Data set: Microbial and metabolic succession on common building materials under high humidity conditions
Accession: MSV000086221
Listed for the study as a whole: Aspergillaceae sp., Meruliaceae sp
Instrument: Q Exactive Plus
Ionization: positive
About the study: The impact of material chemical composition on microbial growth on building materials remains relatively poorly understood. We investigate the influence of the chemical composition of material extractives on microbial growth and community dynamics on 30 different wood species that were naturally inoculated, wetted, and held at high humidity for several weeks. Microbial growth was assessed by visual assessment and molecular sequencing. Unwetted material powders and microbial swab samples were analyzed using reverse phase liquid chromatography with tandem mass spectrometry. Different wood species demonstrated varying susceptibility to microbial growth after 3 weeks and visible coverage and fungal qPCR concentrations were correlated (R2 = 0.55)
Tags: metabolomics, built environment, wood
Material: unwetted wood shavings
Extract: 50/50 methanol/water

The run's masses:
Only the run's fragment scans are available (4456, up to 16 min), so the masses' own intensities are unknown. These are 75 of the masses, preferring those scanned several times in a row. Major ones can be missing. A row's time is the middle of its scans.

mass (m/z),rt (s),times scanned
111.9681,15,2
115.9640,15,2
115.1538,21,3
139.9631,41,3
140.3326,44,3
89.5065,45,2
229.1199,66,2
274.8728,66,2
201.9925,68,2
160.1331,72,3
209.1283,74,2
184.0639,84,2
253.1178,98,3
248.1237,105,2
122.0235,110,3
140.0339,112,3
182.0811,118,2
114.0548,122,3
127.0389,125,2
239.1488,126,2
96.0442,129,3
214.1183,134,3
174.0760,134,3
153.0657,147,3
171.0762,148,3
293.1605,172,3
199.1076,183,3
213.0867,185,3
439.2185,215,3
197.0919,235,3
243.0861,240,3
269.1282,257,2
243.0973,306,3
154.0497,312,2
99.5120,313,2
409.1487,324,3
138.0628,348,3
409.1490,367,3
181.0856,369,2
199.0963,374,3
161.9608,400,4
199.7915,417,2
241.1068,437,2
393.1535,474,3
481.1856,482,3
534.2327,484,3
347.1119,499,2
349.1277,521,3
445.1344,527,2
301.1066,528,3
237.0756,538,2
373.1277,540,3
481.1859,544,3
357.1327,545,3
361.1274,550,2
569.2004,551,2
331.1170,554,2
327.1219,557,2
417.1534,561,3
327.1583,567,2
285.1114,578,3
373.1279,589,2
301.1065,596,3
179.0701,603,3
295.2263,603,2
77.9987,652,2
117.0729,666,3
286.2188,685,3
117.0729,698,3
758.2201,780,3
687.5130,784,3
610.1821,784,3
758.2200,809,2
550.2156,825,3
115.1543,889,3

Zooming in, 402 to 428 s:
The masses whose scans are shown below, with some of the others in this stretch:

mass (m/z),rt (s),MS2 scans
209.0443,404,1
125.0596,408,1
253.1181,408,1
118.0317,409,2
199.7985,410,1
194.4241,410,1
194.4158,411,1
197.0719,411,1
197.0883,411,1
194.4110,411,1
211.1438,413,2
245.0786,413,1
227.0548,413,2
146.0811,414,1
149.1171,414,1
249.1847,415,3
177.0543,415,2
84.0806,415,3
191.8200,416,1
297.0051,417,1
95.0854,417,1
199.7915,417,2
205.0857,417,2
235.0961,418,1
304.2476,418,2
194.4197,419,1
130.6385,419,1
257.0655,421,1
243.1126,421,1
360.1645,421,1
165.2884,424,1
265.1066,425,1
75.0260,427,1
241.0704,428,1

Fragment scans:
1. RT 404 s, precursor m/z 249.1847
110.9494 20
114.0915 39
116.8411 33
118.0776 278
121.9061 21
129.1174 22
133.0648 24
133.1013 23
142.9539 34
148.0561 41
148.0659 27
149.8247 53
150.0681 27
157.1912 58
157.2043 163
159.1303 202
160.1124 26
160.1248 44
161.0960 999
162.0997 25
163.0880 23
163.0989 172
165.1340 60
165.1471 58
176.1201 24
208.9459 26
Likely formula C16H24O2 ([M+H]+, ion C16H25O2+). Confidence 0.78.
Annotated peaks:
m/z 161.0960 C11H13O+ (loss of C5H12O)
m/z 118.0776 C9H10+•

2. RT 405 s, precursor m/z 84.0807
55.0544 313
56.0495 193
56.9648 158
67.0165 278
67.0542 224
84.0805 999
The ion is C5H10N+. Confidence 1.00.
Annotated peaks:
m/z 84.0805 C5H10N+ (precursor)
m/z 67.0542 C5H7+ (loss of NH3)
m/z 56.0495 C3H6N+ (loss of C2H4)
m/z 55.0544 C4H7+ (loss of CH3N)

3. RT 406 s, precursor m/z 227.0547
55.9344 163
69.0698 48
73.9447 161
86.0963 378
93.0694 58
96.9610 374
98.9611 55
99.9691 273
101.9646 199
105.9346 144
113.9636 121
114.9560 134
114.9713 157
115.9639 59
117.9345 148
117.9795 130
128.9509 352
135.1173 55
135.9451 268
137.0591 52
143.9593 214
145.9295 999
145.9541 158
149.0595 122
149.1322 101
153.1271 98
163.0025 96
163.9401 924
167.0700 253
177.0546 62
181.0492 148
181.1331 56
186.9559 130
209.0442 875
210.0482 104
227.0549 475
Neutral losses: H2O to 209.0442, CH2O2 to 181.0492. Low-mass fragments fit 93.0694 C7H9+. Formula: undetermined. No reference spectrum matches.

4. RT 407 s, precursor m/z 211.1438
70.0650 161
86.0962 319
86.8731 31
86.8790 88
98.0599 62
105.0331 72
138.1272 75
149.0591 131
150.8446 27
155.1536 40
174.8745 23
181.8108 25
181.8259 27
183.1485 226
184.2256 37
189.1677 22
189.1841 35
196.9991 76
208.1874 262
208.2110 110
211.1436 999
The ion is C11H19N2O2+. Confidence 0.99. Class: Carboxylic acids and derivatives.
Annotated peaks:
m/z 211.1436 C11H19N2O2+ (precursor)
m/z 183.1485 C10H19N2O+ (loss of CO)
m/z 155.1536 C9H19N2+ (loss of C2O2)
m/z 138.1272 C9H16N+ (loss of C2H3NO2)
m/z 105.0331 C7H5O+
m/z 98.0599 C5H8NO+
m/z 86.0962 C5H12N+
m/z 70.0650 C4H8N+
Ranked candidates for C11H18N2O2 [M+H]+:
Cyclo(proline-leucine), CC(C)CC1NC(=O)C2CCCN2C1=O, p=0.24
none of these, p=0.76

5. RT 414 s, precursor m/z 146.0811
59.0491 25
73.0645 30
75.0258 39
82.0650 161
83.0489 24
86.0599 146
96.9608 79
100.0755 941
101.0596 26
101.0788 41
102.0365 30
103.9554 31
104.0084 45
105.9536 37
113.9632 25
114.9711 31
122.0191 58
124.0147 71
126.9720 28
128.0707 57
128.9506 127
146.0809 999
Likely formula C6H11NO3 ([M+H]+, ion C6H12NO3+). Confidence 0.97. Class: Carboxylic acids and derivatives.
Annotated peaks:
m/z 146.0809 C6H12NO3+ (precursor)
m/z 128.0707 C6H10NO2+ (loss of H2O)
m/z 100.0755 C5H10NO+ (loss of CH2O2)
m/z 86.0599 C4H8NO+ (loss of C2H4O2)
m/z 82.0650 C5H8N+ (loss of CH2O2 + H2O)
Ranked candidates for C6H11NO3 [M+H]+:
CN1CC(O)CC1C(=O)O, p=0.07
O=C(O)C1CCC(O)CN1, p=0.06
none of these, p=0.87

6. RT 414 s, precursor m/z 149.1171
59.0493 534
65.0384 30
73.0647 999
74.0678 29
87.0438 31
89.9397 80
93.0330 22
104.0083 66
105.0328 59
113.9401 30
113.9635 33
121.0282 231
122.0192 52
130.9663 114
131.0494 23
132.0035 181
Likely formula C7H16O3 ([M+H]+, ion C7H17O3+). Confidence 0.98. Class: Organooxygen compounds.
Annotated peaks:
m/z 73.0647 C4H9O+ (loss of C3H8O2)
m/z 59.0493 C3H7O+ (loss of C4H10O2)

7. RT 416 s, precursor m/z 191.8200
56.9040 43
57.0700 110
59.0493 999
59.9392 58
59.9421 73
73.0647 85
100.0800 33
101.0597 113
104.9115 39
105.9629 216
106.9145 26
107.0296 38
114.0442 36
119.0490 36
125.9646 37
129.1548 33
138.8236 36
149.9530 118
Formula: undetermined. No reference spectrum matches.

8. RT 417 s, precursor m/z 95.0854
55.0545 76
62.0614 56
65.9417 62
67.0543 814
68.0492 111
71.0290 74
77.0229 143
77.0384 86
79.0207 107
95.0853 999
The ion is C7H11+. May be an in-source fragment. Confidence 1.00.
Annotated peaks:
m/z 95.0853 C7H11+ (precursor)
m/z 67.0543 C5H7+ (loss of C2H4)
m/z 55.0545 C4H7+ (loss of C3H4)

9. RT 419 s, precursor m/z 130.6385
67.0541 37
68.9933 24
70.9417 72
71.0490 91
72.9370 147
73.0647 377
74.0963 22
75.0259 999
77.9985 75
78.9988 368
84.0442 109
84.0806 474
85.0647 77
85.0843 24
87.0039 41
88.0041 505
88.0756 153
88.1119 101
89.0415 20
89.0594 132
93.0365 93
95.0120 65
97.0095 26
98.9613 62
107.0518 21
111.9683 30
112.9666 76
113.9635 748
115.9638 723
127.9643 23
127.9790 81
Formula: undetermined. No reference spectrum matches.

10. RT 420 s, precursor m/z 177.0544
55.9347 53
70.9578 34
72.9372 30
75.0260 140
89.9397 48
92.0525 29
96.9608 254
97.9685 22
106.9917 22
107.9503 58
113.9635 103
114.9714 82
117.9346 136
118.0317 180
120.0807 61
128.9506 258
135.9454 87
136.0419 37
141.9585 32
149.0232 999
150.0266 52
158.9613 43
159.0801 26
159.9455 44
[M+H-H2O]+ of C10H10O4; best candidate, uncertain: Monoethyl phthalate, CCOC(=O)c1ccccc1C(=O)O. Much of the strong signal is not assigned to this ion.

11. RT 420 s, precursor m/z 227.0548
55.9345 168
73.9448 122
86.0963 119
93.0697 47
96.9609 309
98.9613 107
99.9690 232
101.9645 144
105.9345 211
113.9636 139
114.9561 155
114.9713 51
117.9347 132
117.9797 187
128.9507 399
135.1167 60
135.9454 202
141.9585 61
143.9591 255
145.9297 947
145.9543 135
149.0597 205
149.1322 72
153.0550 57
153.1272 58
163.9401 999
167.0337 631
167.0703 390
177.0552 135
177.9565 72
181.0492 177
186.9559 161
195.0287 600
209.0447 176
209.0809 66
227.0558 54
Neutral losses: H2O to 209.0447, CH4O to 195.0287, CH2O2 to 181.0492, C2H4O2 to 167.0337. Low-mass fragments fit 153.0550 C8H9O3+. Formula: undetermined. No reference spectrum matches.

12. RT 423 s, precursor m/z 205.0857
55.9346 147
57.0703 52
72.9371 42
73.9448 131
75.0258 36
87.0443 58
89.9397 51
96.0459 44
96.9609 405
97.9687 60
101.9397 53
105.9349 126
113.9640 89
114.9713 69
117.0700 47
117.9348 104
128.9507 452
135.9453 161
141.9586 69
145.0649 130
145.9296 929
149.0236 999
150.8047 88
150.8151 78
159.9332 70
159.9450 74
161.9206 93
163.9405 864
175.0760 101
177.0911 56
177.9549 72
Best ion formula, uncertain: C12H13O3+. Much of the strong signal is not assigned to this ion.

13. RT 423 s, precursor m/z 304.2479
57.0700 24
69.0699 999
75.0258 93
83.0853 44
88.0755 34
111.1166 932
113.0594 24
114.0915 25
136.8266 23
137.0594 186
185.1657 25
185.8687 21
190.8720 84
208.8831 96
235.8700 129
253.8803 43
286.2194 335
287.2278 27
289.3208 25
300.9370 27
[M+NH4]+ of C16H30O4, probably 2,2,4-Trimethyl-1,3-pentadienol diisobutyrate, CC(C)C(=O)OCC(C)(C)C(OC(=O)C(C)C)C(C)C. Confidence 0.85.
Annotated peaks:
m/z 137.0594 C8H9O2+
m/z 111.1166 C8H15+
m/z 83.0853 C6H11+
m/z 69.0699 C5H9+
Ranked candidates for C16H30O4 [M+NH4]+:
2,2,4-Trimethyl-1,3-pentadienol diisobutyrate, CC(C)C(=O)OCC(C)(C)C(OC(=O)C(C)C)C(C)C, p=0.85
none of these, p=0.15

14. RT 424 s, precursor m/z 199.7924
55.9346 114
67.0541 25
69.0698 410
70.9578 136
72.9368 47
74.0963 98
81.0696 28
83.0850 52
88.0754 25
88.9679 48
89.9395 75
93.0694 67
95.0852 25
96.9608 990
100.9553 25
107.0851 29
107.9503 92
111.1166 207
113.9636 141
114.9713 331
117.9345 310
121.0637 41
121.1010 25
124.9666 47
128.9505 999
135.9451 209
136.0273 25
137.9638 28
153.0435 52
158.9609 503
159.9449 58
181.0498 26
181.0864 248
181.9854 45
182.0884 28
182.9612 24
Reads as inorganic or metal-containing ion. Confidence 0.65.

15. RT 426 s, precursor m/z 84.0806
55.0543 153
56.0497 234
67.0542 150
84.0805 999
Likely formula C5H9N ([M+H]+, ion C5H10N+). Confidence 0.83.
Annotated peaks:
m/z 84.0805 C5H10N+ (precursor)
m/z 67.0542 C5H7+ (loss of NH3)
m/z 56.0497 C3H6N+ (loss of C2H4)
m/z 55.0543 C4H7+ (loss of CH3N)
Ranked candidates for C5H11NO [M+H-H2O]+:
Prolinol, OCC1CCCN1, p=0.19
none of these, p=0.81

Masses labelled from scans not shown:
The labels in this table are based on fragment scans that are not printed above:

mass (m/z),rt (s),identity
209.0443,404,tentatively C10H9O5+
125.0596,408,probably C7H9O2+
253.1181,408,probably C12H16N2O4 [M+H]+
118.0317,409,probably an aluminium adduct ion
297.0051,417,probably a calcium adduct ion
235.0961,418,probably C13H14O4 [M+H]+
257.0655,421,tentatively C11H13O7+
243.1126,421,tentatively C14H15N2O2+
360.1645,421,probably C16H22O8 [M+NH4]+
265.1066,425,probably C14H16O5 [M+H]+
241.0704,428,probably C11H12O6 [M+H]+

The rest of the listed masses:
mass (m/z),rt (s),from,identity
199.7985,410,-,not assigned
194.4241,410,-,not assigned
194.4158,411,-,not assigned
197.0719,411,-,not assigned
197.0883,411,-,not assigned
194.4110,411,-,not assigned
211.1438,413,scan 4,C11H19N2O2+
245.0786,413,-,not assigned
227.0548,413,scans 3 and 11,not assigned
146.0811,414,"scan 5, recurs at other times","probably C6H11NO3 [M+H]+ (perhaps background, or a peak's tail)"
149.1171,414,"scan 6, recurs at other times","probably C7H16O3 [M+H]+ (perhaps background, or a peak's tail)"
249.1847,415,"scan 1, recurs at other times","probably C16H24O2 [M+H]+ (perhaps background, or a peak's tail)"
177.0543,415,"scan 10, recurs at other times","tentatively Monoethyl phthalate, C10H10O4 [M+H-H2O]+ (the spectrum may be mixed), usually a lab contaminant (perhaps background, or a peak's tail)"
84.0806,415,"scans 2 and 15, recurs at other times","probably C5H9N [M+H]+ (perhaps background, or a peak's tail)"
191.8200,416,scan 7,not assigned
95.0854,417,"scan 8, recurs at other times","C7H11+ (perhaps background, or a peak's tail)"
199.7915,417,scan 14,probably an inorganic or metal-containing ion
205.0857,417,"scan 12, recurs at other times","tentatively C12H13O3+ (the spectrum may be mixed) (perhaps background, or a peak's tail)"
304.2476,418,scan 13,"likely 2,2,4-Trimethyl-1,3-pentadienol diisobutyrate, C16H30O4 [M+NH4]+, usually a lab contaminant"
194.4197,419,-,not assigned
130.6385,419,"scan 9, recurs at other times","not assigned (perhaps background, or a peak's tail)"
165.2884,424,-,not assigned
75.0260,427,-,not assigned